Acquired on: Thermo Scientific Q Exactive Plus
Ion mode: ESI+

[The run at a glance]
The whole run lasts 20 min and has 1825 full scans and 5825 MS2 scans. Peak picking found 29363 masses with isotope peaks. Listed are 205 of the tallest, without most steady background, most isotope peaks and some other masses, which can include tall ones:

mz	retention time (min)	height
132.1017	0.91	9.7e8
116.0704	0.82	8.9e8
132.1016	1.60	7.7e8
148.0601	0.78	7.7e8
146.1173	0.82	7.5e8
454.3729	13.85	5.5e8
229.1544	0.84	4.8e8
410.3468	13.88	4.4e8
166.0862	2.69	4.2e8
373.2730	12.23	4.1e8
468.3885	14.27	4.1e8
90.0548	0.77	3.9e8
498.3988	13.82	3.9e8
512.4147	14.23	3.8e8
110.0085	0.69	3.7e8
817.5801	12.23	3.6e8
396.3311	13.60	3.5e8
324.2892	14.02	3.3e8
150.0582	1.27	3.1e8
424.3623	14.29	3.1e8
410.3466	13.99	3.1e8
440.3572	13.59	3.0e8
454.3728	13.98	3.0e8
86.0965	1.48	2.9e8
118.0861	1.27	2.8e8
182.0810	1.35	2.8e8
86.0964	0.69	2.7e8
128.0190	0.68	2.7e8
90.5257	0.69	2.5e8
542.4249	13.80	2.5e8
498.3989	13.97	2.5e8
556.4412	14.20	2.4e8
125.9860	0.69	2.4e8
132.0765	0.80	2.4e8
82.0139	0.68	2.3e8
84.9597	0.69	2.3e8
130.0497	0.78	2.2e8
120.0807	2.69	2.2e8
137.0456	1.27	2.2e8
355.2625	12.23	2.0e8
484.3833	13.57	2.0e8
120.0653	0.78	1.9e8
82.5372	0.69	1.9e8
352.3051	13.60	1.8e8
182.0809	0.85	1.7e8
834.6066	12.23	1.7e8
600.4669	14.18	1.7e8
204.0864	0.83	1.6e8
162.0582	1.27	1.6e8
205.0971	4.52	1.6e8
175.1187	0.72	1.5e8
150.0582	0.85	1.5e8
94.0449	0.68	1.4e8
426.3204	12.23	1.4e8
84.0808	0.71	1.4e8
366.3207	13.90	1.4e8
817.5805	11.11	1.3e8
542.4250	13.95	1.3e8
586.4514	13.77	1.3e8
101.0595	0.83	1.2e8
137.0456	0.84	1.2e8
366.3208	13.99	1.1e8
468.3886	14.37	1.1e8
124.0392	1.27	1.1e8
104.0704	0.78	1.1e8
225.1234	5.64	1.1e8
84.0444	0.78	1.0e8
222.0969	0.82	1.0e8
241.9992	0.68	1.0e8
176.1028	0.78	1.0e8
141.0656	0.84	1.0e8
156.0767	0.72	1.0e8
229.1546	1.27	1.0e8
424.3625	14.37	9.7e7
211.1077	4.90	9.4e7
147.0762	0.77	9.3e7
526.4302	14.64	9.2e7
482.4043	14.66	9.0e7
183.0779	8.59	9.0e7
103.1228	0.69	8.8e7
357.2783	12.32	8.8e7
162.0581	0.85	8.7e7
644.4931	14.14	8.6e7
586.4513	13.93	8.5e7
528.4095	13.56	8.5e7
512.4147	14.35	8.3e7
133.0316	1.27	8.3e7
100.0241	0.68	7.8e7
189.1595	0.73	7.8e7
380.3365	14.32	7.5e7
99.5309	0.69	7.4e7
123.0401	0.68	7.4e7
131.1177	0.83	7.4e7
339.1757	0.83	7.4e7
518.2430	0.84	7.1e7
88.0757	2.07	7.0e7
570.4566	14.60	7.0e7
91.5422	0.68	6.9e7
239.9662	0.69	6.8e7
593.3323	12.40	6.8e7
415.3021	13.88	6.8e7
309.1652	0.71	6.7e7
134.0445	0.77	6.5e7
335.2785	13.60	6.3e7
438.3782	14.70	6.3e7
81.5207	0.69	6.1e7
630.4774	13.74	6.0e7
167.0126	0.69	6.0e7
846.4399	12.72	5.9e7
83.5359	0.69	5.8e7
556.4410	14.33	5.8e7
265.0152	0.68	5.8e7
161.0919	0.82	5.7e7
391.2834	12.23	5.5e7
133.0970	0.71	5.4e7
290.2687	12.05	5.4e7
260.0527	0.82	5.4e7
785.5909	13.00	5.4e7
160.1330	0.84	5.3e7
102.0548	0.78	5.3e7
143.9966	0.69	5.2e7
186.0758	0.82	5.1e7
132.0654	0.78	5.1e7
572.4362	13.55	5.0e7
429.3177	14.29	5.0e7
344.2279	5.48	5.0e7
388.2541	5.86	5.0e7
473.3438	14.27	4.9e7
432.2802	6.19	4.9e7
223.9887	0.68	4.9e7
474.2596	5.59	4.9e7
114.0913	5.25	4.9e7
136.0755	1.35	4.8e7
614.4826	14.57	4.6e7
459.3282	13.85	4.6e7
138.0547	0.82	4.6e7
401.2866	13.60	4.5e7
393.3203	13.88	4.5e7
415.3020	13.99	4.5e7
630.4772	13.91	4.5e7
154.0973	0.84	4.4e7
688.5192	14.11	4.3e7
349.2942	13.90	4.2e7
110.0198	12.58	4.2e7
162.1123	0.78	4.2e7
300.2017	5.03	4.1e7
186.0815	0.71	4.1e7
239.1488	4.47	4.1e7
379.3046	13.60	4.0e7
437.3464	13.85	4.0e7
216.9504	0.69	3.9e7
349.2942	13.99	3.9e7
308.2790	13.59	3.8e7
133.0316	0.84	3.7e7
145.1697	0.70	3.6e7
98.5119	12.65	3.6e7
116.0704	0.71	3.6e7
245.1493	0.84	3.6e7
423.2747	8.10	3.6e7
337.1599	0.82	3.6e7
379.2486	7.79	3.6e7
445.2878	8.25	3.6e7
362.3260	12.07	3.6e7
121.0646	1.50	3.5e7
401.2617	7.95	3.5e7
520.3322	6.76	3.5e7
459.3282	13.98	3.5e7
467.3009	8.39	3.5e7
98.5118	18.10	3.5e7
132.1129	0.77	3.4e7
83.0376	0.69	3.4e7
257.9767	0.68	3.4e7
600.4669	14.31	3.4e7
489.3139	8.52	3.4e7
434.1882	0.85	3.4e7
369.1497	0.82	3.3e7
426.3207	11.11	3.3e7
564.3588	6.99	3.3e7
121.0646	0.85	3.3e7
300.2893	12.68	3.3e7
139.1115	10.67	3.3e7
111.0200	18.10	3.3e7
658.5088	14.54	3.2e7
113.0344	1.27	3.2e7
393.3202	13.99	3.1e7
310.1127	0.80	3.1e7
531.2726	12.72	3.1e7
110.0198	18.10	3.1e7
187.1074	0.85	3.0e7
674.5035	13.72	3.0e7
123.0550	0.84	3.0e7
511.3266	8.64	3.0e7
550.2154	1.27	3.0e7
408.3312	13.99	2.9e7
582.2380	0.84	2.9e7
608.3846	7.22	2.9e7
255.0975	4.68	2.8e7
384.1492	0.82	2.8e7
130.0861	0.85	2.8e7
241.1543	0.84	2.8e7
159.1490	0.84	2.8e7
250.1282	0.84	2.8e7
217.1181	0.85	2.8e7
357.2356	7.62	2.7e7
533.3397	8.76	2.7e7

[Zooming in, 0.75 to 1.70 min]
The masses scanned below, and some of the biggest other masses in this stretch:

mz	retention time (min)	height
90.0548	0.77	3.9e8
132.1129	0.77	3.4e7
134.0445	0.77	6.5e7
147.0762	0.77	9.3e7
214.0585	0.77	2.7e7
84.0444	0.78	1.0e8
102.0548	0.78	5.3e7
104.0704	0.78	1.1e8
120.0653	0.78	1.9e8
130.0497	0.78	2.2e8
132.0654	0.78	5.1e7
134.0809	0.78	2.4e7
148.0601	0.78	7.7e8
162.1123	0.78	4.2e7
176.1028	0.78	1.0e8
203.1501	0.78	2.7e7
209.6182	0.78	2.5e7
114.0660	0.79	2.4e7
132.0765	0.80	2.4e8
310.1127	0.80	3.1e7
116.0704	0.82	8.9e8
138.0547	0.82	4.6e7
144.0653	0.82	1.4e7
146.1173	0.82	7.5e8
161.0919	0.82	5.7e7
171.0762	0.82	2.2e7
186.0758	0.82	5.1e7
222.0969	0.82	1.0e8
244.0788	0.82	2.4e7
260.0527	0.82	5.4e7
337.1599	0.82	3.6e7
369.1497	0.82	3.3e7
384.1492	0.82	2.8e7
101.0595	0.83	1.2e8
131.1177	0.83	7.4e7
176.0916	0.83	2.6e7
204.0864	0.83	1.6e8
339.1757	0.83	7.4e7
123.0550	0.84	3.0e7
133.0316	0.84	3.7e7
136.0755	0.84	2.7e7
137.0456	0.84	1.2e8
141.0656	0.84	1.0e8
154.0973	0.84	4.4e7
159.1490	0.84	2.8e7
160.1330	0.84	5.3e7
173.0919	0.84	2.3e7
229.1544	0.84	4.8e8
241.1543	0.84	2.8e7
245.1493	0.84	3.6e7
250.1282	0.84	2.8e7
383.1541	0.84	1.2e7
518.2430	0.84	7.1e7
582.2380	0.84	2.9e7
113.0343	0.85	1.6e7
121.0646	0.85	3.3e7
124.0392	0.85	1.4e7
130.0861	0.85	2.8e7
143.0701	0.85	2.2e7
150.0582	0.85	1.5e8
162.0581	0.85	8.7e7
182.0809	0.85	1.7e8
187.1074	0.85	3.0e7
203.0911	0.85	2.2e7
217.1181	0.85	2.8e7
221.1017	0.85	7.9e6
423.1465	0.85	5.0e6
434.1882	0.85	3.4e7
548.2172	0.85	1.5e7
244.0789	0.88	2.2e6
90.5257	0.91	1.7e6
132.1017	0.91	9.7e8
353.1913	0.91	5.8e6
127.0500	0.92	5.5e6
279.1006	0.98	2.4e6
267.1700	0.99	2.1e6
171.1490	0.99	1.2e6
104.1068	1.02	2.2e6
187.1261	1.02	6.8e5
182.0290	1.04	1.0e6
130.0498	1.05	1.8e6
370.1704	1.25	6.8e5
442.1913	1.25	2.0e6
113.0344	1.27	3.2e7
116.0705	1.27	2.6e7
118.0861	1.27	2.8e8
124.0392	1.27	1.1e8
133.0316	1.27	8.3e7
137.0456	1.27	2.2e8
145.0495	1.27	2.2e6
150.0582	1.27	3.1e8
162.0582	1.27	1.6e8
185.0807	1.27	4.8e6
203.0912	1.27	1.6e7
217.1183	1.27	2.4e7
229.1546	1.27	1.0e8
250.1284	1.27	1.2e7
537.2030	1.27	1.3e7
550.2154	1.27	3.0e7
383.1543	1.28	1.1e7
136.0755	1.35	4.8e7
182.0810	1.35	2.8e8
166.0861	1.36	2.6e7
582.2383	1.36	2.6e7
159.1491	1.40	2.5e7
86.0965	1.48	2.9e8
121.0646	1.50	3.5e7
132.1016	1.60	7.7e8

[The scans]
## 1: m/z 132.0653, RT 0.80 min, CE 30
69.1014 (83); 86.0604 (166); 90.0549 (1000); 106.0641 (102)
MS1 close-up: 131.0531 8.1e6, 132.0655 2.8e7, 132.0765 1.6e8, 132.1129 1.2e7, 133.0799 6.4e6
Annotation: Likely formula C5H9NO3 ([M+H]+, ion C5H10NO3+). (p = 0.80) Class: Carboxylic acids and derivatives. The spectrum may be mixed.
Peak assignments: m/z 86.0604 C4H8NO+ loss of CH2O2; m/z 90.0549 C3H8NO2+ loss of C2H2O
Chance of each structure for C5H9NO3 [M+H]+: 4-hydroxyproline, O=C(O)C1CC(O)CN1 (34%); 2-(1-hydroxyethenylamino)propanoic acid, C=C(O)NC(C)C(=O)O (8%); N-acetylalanine, CC(=O)NC(C)C(=O)O (5%); something else (53%)

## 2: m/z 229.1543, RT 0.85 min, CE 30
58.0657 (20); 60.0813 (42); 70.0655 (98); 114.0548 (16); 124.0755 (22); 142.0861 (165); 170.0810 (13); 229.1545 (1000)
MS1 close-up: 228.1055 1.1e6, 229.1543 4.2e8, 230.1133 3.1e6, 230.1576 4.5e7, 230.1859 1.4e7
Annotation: [M]+ of C11H21N2O3, probably Tmap, CC(C(=O)N1CCCC1C(=O)[O-])[N+](C)(C)C. (p = 0.71). Class: Carboxylic acids and derivatives.
Peak assignments: m/z 58.0657 C3H8N+; m/z 60.0813 C3H10N+ protonated trimethylamine; m/z 70.0655 C4H8N+ pyrrolinium (proline/pyrrolidine immonium); m/z 114.0548 C5H8NO2+; m/z 124.0755 C7H10NO+; m/z 142.0861 C7H12NO2+ loss of C4H9NO; m/z 170.0810 C8H12NO3+ loss of C3H9N; m/z 229.1545 precursor
Chance of each structure for C11H20N2O3 [M]+: Tmap, CC(C(=O)N1CCCC1C(=O)[O-])[N+](C)(C)C (71%); something else (29%)

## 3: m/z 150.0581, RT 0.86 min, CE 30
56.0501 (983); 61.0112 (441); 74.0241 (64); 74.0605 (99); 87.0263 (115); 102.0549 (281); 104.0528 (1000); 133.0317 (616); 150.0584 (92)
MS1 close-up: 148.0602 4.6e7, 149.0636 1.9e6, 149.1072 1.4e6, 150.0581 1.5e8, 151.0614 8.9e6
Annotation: Methionine, C5H11NO2S, [M+H]+, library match (level 2). SMILES CSCCC(N)C(=O)O. Belongs to Carboxylic acids and derivatives.
Peak assignments: m/z 56.0501 C3H6N+ loss of C2H6O2S; m/z 61.0112 C2H5S+ loss of C3H7NO2; m/z 74.0241 C2H4NO2+ loss of C3H8S; m/z 74.0605 C3H8NO+ loss of C2H4OS; m/z 87.0263 C4H7S+ loss of CH5NO2; m/z 102.0549 C4H8NO2+ loss of CH4S; m/z 104.0528 C4H10NS+ loss of CH2O2; m/z 133.0317 C5H9O2S+ loss of NH3; m/z 150.0584 precursor

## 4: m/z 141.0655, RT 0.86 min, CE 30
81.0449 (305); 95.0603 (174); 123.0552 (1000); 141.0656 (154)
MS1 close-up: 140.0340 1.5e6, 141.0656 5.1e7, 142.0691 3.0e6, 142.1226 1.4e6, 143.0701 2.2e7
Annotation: Tentatively imidazole propionate, O=C(O)CCc1c[nH]cn1 (C6H8N2O2, [M+H]+). (p = 0.53). Class: Azoles.
Peak assignments: m/z 81.0449 C4H5N2+ loss of C2H4O2; m/z 95.0603 C5H7N2+ loss of CH2O2; m/z 123.0552 C6H7N2O+ loss of H2O; m/z 141.0656 precursor
Chance of each structure for C6H8N2O2 [M+H]+: imidazole propionate, O=C(O)CCc1c[nH]cn1 (53%); 2-(1,2-dihydropyrazin-2-yl)acetic acid, O=C(O)CC1C=NC=CN1 (5%); something else (42%)

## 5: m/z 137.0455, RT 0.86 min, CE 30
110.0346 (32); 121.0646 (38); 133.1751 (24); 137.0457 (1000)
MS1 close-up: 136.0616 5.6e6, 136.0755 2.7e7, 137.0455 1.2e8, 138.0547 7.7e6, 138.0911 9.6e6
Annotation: Ion formula probably C5H5N4O+.

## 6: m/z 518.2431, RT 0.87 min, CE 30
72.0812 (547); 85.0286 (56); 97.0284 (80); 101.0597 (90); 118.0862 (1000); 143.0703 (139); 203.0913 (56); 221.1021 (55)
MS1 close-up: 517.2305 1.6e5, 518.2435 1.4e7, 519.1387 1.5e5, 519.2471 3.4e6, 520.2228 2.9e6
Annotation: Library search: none. Formula candidates: C20H40NO14+ 0.84. If C20H40NO14+: peaks explained: 221.1021 C9H17O6+, 203.0913 C9H15O5+, 143.0703 C7H11O3+, 101.0597 C5H9O2+, 97.0284 C5H5O2+, 85.0286 C4H5O2+.

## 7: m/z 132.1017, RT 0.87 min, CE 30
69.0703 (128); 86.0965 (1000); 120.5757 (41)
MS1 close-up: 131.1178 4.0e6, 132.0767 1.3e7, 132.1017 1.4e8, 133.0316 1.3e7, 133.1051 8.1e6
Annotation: Likely formula C6H13NO2 ([M+H]+, ion C6H14NO2+). (p = 0.81). Class: Carboxylic acids and derivatives.
Peak assignments: m/z 69.0703 C5H9+ loss of CH5NO2; m/z 86.0965 C5H12N+ loss of CH2O2
Chance of each structure for C6H13NO2 [M+H]+: Isoleucine, CCC(C)C(N)C(=O)O (41%); Leucine, CC(C)CC(N)C(=O)O (13%); Norleucine, CCCCC(N)C(=O)O (4%); something else (42%)

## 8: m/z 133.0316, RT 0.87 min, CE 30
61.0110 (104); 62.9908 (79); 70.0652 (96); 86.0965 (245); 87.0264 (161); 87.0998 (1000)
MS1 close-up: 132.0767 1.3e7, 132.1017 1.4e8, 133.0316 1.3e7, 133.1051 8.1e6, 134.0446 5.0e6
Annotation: Elutes with scan 3, and together they fit one molecule, C5H11NO2S, as [M+H]+ there and [M+H-NH3]+ here. From this scan alone: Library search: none. Formula: undetermined. Losses from the precursor: CH2O2 to 87.0264.

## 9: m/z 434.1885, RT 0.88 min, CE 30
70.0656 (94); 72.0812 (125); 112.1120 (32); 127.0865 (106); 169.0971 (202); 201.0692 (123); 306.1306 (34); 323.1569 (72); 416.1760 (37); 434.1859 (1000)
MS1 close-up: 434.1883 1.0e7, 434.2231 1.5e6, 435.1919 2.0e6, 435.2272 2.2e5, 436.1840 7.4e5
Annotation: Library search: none. Formula candidates: C25H28N3O2S+ 0.31; C22H26F2N3O4+ 0.19. By mass alone: 169.0971 C8H13N2O2+, 127.0865 C6H11N2O+, 112.1120 C7H14N+, 72.0812 C4H10N+, 70.0656 C4H8N+.

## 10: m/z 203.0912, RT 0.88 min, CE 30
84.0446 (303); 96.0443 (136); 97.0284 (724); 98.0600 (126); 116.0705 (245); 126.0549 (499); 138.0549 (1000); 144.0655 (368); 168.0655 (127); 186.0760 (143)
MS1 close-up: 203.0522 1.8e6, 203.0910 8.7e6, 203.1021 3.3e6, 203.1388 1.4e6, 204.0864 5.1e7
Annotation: Ion formula probably C9H15O5+. Another ion of the same compound would help confirm this. Some main peaks are unassigned, so the spectrum may be mixed.

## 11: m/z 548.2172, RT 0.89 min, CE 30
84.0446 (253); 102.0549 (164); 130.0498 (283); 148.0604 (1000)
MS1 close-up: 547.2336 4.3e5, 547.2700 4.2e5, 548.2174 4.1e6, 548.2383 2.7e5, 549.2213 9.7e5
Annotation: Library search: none. Formula candidates: C20H38NO16+ 0.48; C24H40NO9P2+ 0.43. By mass alone: 130.0498 C5H8NO3+, 102.0549 C4H8NO2+, 84.0446 C4H6NO+.

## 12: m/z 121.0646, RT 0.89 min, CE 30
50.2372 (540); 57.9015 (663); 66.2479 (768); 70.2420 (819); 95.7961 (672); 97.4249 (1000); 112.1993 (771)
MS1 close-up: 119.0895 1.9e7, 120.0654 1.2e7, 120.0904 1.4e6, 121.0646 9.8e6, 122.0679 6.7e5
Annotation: Ion formula probably C8H9O+. Another ion of the same compound would help confirm this. Some main peaks are unassigned, so the spectrum may be mixed.

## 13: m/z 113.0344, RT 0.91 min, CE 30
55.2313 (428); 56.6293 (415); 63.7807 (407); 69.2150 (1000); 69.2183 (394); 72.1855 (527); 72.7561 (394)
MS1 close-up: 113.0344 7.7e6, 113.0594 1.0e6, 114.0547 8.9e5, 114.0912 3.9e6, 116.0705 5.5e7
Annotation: Ion formula probably C4H5N2O2+. May be an in-source fragment. Some main peaks are unassigned, so the spectrum may be mixed.

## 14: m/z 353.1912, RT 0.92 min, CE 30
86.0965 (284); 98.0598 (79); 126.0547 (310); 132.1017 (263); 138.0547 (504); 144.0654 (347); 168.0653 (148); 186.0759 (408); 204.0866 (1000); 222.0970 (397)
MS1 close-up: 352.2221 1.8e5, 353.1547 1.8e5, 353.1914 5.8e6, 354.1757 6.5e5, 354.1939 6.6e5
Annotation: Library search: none. Formula: undetermined. By mass alone: 144.0654 C6H10NO3+, 138.0547 C7H8NO2+, 132.1017 C6H14NO2+, 126.0547 C6H8NO2+, 98.0598 C5H8NO+, 86.0965 C5H12N+.

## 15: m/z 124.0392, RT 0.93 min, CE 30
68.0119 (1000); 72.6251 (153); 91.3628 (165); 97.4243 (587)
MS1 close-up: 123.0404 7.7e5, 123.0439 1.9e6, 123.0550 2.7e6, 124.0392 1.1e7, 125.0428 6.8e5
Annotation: Composition C6H6NO2+; not identified further. Another ion of the same compound would help confirm this.

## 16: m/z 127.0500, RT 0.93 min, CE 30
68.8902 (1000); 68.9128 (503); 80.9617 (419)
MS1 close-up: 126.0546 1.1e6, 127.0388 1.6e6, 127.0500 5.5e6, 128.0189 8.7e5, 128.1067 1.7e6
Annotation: Ion formula probably C5H7N2O2+. Some main peaks are unassigned, so the spectrum may be mixed.

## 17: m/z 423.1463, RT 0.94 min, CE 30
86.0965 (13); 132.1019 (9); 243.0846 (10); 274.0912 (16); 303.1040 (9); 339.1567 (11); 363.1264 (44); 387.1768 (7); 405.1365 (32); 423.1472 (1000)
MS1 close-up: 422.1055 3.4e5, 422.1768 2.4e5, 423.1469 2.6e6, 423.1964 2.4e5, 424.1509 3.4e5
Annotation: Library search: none. Formula: undetermined. Losses from the precursor: H2O to 405.1365, C2H4O2 to 363.1264. By mass alone: 132.1019 C6H14NO2+, 86.0965 C5H12N+.

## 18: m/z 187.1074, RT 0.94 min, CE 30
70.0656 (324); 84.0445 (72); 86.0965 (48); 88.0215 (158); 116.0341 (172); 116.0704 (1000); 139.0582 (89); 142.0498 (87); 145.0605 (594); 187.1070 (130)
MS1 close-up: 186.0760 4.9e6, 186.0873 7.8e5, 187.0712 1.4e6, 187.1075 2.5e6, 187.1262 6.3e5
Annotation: Likely formula C8H14N2O3 ([M+H]+, ion C8H15N2O3+). (p = 0.92) Class: Carboxylic acids and derivatives. A better scan would help confirm this. The spectrum may be mixed.
Peak assignments: m/z 70.0656 C4H8N+; m/z 84.0445 C4H6NO+; m/z 86.0965 C5H12N+; m/z 116.0341 C4H6NO3+ loss of C4H9N; m/z 116.0704 C5H10NO2+ loss of C3H5NO; m/z 142.0498 C6H8NO3+ loss of C2H7N; m/z 145.0605 C5H9N2O3+ loss of C3H6; m/z 187.1070 precursor
Chance of each structure for C8H14N2O3 [M+H]+: Alanyl-proline, CC(N)C(=O)N1CCCC1C(=O)O (42%); 1-[2-(methylamino)acetyl]pyrrolidine-2-carboxylic acid, CNCC(=O)N1CCCC1C(=O)O (3%); something else (55%)

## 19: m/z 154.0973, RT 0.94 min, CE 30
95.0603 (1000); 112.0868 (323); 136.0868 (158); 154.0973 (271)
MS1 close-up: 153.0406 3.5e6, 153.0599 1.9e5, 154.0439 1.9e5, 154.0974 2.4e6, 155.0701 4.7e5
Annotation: [M+H]+ of C7H11N3O, probably N-Acetylhistamine, CC(=O)NCCc1c[nH]cn1. (p = 0.88).
Peak assignments: m/z 95.0603 C5H7N2+ from *CCc1c[nH]cn1; m/z 112.0868 C5H10N3+ loss of C2H2O; m/z 136.0868 C7H10N3+ loss of H2O; m/z 154.0973 precursor
Chance of each structure for C7H11N3O [M+H]+: N-Acetylhistamine, CC(=O)NCCc1c[nH]cn1 (88%); something else (12%)

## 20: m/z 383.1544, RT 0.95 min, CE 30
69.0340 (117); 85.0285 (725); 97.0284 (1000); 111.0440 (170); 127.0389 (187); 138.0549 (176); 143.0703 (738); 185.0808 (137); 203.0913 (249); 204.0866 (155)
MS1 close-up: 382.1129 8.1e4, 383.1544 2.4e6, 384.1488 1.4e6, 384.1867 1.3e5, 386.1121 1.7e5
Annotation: Likely formula C15H26O11 ([M+H]+, ion C15H27O11+). (p = 0.72).
Peak assignments: m/z 69.0340 C4H5O+; m/z 85.0285 C4H5O2+; m/z 97.0284 C5H5O2+; m/z 111.0440 C6H7O2+; m/z 127.0389 C6H7O3+; m/z 143.0703 C7H11O3+; m/z 185.0808 C9H13O4+; m/z 203.0913 C9H15O5+

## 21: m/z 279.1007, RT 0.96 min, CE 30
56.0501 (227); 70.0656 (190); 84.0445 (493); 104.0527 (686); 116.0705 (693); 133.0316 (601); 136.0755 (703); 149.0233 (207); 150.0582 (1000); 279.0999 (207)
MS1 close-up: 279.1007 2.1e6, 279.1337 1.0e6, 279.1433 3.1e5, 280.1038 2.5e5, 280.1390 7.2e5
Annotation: Tentatively gamma-Glutamylmethionine, CSCCC(NC(=O)CCC(N)C(=O)O)C(=O)O (C10H18N2O5S, [M+H]+). (p = 0.53). Class: Carboxylic acids and derivatives.
Peak assignments: m/z 56.0501 C3H6N+; m/z 70.0656 C4H8N+; m/z 84.0445 C4H6NO+; m/z 104.0527 C4H10NS+; m/z 116.0705 C5H10NO2+; m/z 133.0316 C5H9O2S+; m/z 136.0755 C8H10NO+; m/z 149.0233 C8H5O3+; m/z 150.0582 C5H12NO2S+; m/z 279.0999 precursor
Chance of each structure for C10H18N2O5S [M+H]+: gamma-Glutamylmethionine, CSCCC(NC(=O)CCC(N)C(=O)O)C(=O)O (53%); something else (47%)

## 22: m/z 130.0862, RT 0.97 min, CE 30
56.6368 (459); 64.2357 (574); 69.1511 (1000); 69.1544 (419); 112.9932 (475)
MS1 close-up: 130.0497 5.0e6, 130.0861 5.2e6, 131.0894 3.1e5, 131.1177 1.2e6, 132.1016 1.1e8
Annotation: Composition C6H12NO2+; not identified further. A better scan would help confirm this. Some main peaks are unassigned, so the spectrum may be mixed. The spectrum may be mixed.

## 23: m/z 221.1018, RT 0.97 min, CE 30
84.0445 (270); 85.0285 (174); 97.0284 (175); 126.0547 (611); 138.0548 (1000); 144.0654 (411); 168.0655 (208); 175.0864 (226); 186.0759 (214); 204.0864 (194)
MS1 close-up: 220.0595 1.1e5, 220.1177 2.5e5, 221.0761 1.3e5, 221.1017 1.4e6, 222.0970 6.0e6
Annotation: Ion formula probably C9H17O6+. The call may need more than this one scan. Some main peaks are unassigned, so the spectrum may be mixed.

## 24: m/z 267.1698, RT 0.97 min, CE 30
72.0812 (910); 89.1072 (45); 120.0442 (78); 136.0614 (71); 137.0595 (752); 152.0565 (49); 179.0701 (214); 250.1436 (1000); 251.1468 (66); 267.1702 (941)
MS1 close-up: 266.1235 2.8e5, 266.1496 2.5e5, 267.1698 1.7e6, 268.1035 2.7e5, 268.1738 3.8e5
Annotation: [M+H]+ of C14H22N2O3; a weak lead is COc1cc(CCC(=O)NCCCCN)ccc1O or something close to it. (p = 0.53). Class: Phenols.
Peak assignments: m/z 72.0812 C4H10N+; m/z 89.1072 C4H13N2+; m/z 120.0442 C7H6NO+; m/z 137.0595 C8H9O2+; m/z 179.0701 C10H11O3+ loss of C4H12N2; m/z 250.1436 C14H20NO3+ loss of NH3; m/z 267.1702 precursor
Chance of each structure for C14H22N2O3 [M+H]+: COc1cc(CCC(=O)NCCCCN)ccc1O (45%); something else (55%)

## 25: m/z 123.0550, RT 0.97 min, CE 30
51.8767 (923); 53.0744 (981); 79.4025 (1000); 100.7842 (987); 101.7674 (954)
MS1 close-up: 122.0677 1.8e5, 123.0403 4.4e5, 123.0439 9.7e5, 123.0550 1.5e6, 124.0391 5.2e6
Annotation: Elutes with scan 4, which has this ion among its fragments, so it may be a piece broken off in the ion source. Going by this scan only: Ion formula probably C6H7N2O+. A better scan would help confirm this. Some main peaks are unassigned, so the spectrum may be mixed. The spectrum may be mixed.

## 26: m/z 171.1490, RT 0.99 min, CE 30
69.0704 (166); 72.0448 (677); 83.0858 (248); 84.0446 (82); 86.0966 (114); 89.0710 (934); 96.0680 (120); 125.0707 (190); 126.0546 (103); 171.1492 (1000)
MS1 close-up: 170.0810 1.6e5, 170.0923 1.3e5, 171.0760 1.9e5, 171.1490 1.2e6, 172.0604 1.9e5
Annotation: Tentatively 3-Cyclohexyl-1,1-dimethylurea, CN(C)C(=O)NC1CCCCC1 (C9H18N2O, [M+H]+). (p = 0.63).
Peak assignments: m/z 69.0704 C5H9+; m/z 72.0448 C3H6NO+ loss of C6H13N; m/z 83.0858 C6H11+ loss of C3H8N2O; m/z 84.0446 C4H6NO+ loss of C5H13N; m/z 86.0966 C5H12N+ loss of C4H7NO; m/z 89.0710 C3H9N2O+ loss of C6H10; m/z 171.1492 precursor
Chance of each structure for C9H18N2O [M+H]+: 3-Cyclohexyl-1,1-dimethylurea, CN(C)C(=O)NC1CCCCC1 (63%); something else (37%)

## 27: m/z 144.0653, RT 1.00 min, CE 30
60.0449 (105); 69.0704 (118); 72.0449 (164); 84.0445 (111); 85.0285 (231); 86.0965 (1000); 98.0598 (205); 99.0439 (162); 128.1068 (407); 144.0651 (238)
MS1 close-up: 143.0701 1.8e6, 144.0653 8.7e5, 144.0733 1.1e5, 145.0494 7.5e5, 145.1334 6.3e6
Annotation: Composition C6H10NO3+; not identified further.

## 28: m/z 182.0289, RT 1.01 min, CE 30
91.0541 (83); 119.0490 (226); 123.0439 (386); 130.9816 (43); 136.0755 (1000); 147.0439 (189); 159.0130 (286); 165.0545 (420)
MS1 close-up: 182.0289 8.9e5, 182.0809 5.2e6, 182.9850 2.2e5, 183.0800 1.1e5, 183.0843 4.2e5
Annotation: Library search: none. Formula: undetermined. The spectrum may be mixed.

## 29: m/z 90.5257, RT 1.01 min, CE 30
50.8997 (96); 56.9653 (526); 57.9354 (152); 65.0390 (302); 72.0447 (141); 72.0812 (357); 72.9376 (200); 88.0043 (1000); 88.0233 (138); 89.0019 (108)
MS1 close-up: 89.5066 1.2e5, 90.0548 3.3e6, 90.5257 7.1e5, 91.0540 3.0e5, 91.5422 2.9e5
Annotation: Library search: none. Formula: undetermined. The spectrum may be mixed.

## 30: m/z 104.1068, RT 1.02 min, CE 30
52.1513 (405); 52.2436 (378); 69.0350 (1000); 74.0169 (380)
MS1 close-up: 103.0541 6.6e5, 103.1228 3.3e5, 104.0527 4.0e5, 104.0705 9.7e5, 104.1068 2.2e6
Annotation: Ion formula probably C5H14NO+. Another ion of the same compound would help confirm this. Some main peaks are unassigned, so the spectrum may be mixed.

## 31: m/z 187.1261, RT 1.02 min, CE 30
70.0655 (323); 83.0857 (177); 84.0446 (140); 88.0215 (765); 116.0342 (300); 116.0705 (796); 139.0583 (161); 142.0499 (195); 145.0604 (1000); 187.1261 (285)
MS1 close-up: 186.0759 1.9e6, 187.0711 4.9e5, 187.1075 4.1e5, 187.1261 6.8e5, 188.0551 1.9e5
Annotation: Ion formula probably C9H19N2S+. A better scan would help confirm this. Some main peaks are unassigned, so the spectrum may be mixed. The spectrum may be mixed.

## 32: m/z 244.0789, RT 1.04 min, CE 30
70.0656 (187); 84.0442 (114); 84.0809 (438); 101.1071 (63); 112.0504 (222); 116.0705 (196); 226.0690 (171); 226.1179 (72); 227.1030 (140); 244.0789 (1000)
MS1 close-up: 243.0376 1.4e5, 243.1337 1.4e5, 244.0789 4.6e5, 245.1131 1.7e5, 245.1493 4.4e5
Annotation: Likely formula C8H15NO6 ([M+Na]+, ion C8H15NNaO6+). (p = 0.84). Class: Organooxygen compounds.
Peak assignments: m/z 70.0656 C4H8N+; m/z 84.0442 C4H6NO+; m/z 84.0809 C5H10N+; m/z 116.0705 C5H10NO2+; m/z 226.0690 C8H13NNaO5+ loss of H2O; m/z 244.0789 precursor
Chance of each structure for C8H15NO6 [M+Na]+: N-acetylglucosamine, CC(=O)NC1C(O)OC(CO)C(O)C1O (25%); CN(C=O)C1C(O)OC(CO)C(O)C1O (14%); N-Acetyl-D-Mannosamine, CC(=O)NC(C=O)C(O)C(O)C(O)CO (9%); something else (52%)

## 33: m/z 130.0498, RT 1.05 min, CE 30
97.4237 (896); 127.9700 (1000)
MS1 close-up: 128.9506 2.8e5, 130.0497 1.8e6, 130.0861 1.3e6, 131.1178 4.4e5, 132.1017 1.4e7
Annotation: Ion formula probably C5H8NO3+. A better scan would help confirm this. Some main peaks are unassigned, so the spectrum may be mixed.

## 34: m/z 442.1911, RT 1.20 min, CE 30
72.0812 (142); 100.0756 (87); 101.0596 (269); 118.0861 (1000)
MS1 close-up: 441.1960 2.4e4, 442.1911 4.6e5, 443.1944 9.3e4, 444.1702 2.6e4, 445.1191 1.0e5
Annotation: Ion formula probably C17H32NO12+. Another ion of the same compound would help confirm this. (p = 0.80).
Peak assignments: m/z 72.0812 C4H10N+; m/z 100.0756 C5H10NO+; m/z 101.0596 C5H9O2+; m/z 118.0861 C5H12NO2+

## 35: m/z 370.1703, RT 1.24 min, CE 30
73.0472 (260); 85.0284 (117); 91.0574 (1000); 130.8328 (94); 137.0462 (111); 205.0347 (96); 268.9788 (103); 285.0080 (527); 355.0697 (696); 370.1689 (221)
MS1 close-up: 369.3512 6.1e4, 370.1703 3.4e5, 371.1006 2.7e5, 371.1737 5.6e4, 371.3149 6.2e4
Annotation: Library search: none. Formula: undetermined. By mass alone: 85.0284 C4H5O2+.

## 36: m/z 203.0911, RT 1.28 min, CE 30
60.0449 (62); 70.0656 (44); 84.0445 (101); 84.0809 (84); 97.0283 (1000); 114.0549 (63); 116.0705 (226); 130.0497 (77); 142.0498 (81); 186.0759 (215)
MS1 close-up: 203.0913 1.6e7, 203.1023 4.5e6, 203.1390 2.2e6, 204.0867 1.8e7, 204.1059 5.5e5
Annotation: Composition C9H15O5+; not identified further. Another ion of the same compound would help confirm this. (p = 0.91).
Peak assignments: m/z 97.0283 C5H5O2+

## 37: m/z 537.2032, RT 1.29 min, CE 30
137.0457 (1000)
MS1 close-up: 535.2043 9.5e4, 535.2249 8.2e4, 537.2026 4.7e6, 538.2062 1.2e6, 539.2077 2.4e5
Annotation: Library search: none. Formula candidates: C20H33N4O13+ 0.57; C20H41O12S2+ 0.11. If right, neutral C20H32N4O13, [M+H]+. By mass alone: 137.0457 C5H5N4O+.

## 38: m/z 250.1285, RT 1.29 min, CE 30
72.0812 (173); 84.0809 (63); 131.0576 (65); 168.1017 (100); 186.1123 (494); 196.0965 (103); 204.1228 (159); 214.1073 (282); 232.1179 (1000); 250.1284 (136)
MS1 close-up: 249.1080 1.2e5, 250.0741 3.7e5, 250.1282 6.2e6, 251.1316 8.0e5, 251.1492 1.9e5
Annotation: Likely formula C10H19NO6 ([M+H]+, ion C10H20NO6+). (p = 0.93).
Peak assignments: m/z 72.0812 C4H10N+; m/z 84.0809 C5H10N+; m/z 168.1017 C9H14NO2+; m/z 186.1123 C9H16NO3+ loss of CH2O2 + H2O; m/z 196.0965 C10H14NO3+ loss of 3 H2O; m/z 204.1228 C9H18NO4+ loss of CH2O2; m/z 214.1073 C10H16NO4+ loss of 2 H2O; m/z 232.1179 C10H18NO5+ loss of H2O; m/z 250.1284 precursor
Chance of each structure for C10H19NO6 [M+H]+: CC(C)C(NCC1(O)OCC(O)C1O)C(=O)O (in silico) (12%); CC(C)C(NCC(=O)C(O)C(O)CO)C(=O)O (8%); something else (80%)

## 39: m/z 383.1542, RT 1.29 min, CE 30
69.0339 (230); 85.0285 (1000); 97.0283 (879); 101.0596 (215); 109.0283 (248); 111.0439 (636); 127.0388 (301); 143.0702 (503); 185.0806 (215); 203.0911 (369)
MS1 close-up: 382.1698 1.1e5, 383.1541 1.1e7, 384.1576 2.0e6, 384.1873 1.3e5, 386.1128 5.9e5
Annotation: Likely formula C15H26O11 ([M+H]+, ion C15H27O11+). (p = 0.71).
Peak assignments: m/z 69.0339 C4H5O+; m/z 85.0285 C4H5O2+; m/z 97.0283 C5H5O2+; m/z 101.0596 C5H9O2+; m/z 109.0283 C6H5O2+; m/z 111.0439 C6H7O2+; m/z 127.0388 C6H7O3+; m/z 143.0702 C7H11O3+; m/z 185.0806 C9H13O4+; m/z 203.0911 C9H15O5+

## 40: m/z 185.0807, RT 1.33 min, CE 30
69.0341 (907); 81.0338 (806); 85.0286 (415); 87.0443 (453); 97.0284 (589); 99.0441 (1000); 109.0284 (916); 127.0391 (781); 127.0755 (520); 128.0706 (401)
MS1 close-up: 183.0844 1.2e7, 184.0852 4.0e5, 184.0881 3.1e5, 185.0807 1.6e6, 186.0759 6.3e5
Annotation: Comes out with scan 39, whose fragments include this mass, so it may be a piece formed before the scan. Going by this scan only: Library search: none. Formula: undetermined. By mass alone: 128.0706 C6H10NO2+, 127.0755 C7H11O2+, 127.0391 C6H7O3+, 109.0284 C6H5O2+, 99.0441 C5H7O2+, 97.0284 C5H5O2+, 87.0443 C4H7O2+, 85.0286 C4H5O2+, 81.0338 C5H5O+, 69.0341 C4H5O+.

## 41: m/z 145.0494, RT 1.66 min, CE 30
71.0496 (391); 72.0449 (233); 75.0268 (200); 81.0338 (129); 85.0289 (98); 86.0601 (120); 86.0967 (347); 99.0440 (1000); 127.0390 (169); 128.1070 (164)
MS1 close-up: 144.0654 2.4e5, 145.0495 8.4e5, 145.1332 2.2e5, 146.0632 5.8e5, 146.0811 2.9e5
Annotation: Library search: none. Formula: undetermined. Losses from the precursor: H2O to 127.0390, CH2O2 to 99.0440, CH2O2 + H2O to 81.0338, C2H2O3 to 71.0496. By mass alone: 127.0390 C6H7O3+, 99.0440 C5H7O2+, 85.0289 C4H5O2+, 81.0338 C5H5O+, 72.0449 C3H6NO+, 71.0496 C4H7O+.

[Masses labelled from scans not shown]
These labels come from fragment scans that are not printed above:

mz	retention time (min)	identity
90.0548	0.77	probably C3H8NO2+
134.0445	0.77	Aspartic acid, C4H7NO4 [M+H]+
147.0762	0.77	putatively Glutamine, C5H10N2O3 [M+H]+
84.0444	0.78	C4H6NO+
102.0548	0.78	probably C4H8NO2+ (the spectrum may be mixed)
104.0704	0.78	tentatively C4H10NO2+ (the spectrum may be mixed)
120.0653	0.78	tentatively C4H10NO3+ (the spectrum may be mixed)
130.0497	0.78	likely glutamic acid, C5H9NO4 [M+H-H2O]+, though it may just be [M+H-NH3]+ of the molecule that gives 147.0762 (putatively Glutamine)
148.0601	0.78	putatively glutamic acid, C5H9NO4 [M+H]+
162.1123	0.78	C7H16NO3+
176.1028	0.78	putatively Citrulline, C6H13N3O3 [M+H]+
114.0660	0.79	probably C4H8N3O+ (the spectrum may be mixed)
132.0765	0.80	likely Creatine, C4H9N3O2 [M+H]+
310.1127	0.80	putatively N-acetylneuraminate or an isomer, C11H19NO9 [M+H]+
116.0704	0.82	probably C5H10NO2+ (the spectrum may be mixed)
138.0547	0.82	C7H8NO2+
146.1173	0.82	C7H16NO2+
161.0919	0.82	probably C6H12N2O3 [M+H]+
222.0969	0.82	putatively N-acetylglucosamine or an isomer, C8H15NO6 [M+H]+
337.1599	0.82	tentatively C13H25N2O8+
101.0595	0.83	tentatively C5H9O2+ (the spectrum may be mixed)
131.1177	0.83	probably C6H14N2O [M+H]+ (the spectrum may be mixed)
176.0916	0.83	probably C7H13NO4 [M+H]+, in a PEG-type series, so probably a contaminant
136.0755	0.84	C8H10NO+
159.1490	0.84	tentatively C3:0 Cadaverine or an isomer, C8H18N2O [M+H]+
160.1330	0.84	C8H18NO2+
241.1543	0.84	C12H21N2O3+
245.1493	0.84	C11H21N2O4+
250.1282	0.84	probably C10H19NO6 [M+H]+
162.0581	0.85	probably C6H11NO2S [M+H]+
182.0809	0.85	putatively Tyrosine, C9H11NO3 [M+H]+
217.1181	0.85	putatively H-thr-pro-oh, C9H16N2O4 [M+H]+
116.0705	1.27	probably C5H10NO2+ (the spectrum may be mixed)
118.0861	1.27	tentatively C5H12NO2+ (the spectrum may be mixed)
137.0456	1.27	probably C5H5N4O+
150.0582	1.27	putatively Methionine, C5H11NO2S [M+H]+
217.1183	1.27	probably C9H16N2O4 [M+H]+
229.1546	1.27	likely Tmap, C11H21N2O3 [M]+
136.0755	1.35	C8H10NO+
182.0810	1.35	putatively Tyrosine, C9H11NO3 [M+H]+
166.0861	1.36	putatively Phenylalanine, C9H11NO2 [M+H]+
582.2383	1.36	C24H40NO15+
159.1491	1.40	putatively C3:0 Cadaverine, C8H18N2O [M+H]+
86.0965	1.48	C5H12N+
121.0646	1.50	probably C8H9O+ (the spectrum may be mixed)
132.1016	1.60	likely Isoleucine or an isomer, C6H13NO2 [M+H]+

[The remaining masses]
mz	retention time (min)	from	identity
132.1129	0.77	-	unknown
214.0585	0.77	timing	probably [M+K]+ of the molecule that gives 176.1028 (putatively Citrulline)
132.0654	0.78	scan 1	probably C5H9NO3 [M+H]+ (the spectrum may be mixed), in a PEG-type series, so probably a contaminant
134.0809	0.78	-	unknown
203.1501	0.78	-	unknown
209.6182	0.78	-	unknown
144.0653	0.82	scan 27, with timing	probably [M+H-NH3]+ of the molecule that gives 161.0919 (C6H12N2O3)
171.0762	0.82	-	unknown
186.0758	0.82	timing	probably [M+H-2H2O]+ of the molecule that gives 222.0969 (putatively N-acetylglucosamine or an isomer)
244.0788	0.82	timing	probably [M+Na]+ of the molecule that gives 222.0969 (putatively N-acetylglucosamine or an isomer)
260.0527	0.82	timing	probably [M+K]+ of the molecule that gives 222.0969 (putatively N-acetylglucosamine or an isomer)
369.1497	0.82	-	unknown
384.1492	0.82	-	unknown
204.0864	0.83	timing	probably [M+H-H2O]+ of the molecule that gives 222.0969 (putatively N-acetylglucosamine or an isomer)
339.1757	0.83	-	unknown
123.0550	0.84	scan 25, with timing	C6H7N2O+, probably an in-source fragment of the molecule that gives 141.0656 (tentatively imidazole propionate)
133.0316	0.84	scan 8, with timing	probably [M+H-NH3]+ of the molecule that gives 150.0582 (putatively Methionine)
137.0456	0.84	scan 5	tentatively C5H5N4O+
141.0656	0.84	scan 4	tentatively imidazole propionate, C6H8N2O2 [M+H]+
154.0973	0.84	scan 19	likely N-Acetylhistamine, C7H11N3O [M+H]+
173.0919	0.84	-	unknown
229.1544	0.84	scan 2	likely Tmap, C11H21N2O3 [M]+
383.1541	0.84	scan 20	probably C15H26O11 [M+H]+
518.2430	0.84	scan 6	unknown
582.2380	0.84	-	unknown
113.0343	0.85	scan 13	tentatively C4H5N2O2+ (the spectrum may be mixed)
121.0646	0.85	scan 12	tentatively C8H9O+ (the spectrum may be mixed)
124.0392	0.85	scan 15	probably C6H6NO2+
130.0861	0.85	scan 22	probably C6H12NO2+ (the spectrum may be mixed)
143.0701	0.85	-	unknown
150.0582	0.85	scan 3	putatively Methionine, C5H11NO2S [M+H]+
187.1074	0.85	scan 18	probably C8H14N2O3 [M+H]+ (the spectrum may be mixed)
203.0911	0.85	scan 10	tentatively C9H15O5+ (the spectrum may be mixed)
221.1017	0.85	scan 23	tentatively C9H17O6+ (the spectrum may be mixed)
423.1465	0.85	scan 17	unknown
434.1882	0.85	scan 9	unknown
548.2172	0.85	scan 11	unknown
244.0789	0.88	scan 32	probably C8H15NO6 [M+Na]+
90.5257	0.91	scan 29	unknown
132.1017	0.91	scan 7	probably C6H13NO2 [M+H]+
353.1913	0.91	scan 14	unknown
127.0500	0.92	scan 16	tentatively C5H7N2O2+ (the spectrum may be mixed)
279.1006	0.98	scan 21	tentatively gamma-Glutamylmethionine, C10H18N2O5S [M+H]+
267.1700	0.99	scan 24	tentatively COc1cc(CCC(=O)NCCCCN)ccc1O or an isomer, C14H22N2O3 [M+H]+
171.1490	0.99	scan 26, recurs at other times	tentatively 3-Cyclohexyl-1,1-dimethylurea, C9H18N2O [M+H]+ (perhaps background, or a peak's tail)
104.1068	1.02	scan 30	tentatively C5H14NO+ (the spectrum may be mixed)
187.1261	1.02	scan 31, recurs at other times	tentatively C9H19N2S+ (the spectrum may be mixed) (perhaps background, or a peak's tail)
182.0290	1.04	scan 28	unknown
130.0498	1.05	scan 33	tentatively C5H8NO3+ (the spectrum may be mixed)
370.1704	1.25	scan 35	unknown
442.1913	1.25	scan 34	tentatively C17H32NO12+
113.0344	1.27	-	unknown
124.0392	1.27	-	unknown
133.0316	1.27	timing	probably [M+H-NH3]+ of the molecule that gives 150.0582 (putatively Methionine)
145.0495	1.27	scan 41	unknown
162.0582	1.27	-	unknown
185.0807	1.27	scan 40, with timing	probably an in-source fragment of the molecule that gives 383.1543 (C15H26O11)
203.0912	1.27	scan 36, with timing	C9H15O5+, probably an in-source fragment of the molecule that gives 383.1543 (C15H26O11)
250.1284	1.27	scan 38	probably C10H19NO6 [M+H]+
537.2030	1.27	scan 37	unknown
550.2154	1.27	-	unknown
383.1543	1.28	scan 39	probably C15H26O11 [M+H]+

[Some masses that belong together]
- At 0.78 min, 2 masses probably come from one molecule, putatively Citrulline (C6H13N3O3): 176.1028 [M+H]+ and 214.0585 [M+K]+.
- At 0.82 min, 5 masses probably come from one molecule, putatively N-acetylglucosamine or an isomer (C8H15NO6): 222.0969 [M+H]+, 244.0788 [M+Na]+, 260.0527 [M+K]+, 204.0864 [M+H-H2O]+ and 186.0758 [M+H-2H2O]+.
- At 0.82 min, 2 masses probably come from one molecule, C6H12N2O3: 161.0919 [M+H]+ and 144.0653 [M+H-NH3]+.
- At 0.84 min, 2 masses probably come from one molecule, tentatively imidazole propionate (C6H8N2O2): 141.0656 [M+H]+ and 123.0550 fragment.
- At 0.85 min, 2 masses probably come from one molecule, putatively Methionine (C5H11NO2S): 150.0582 [M+H]+ and 133.0316 [M+H-NH3]+.
- At 1.27 min, 2 masses probably come from one molecule, putatively Methionine (C5H11NO2S): 150.0582 [M+H]+ and 133.0316 [M+H-NH3]+.
- At 1.28 min, 3 masses probably come from one molecule, C15H26O11: 383.1543 [M+H]+, 185.0807 fragment and 203.0912 fragment.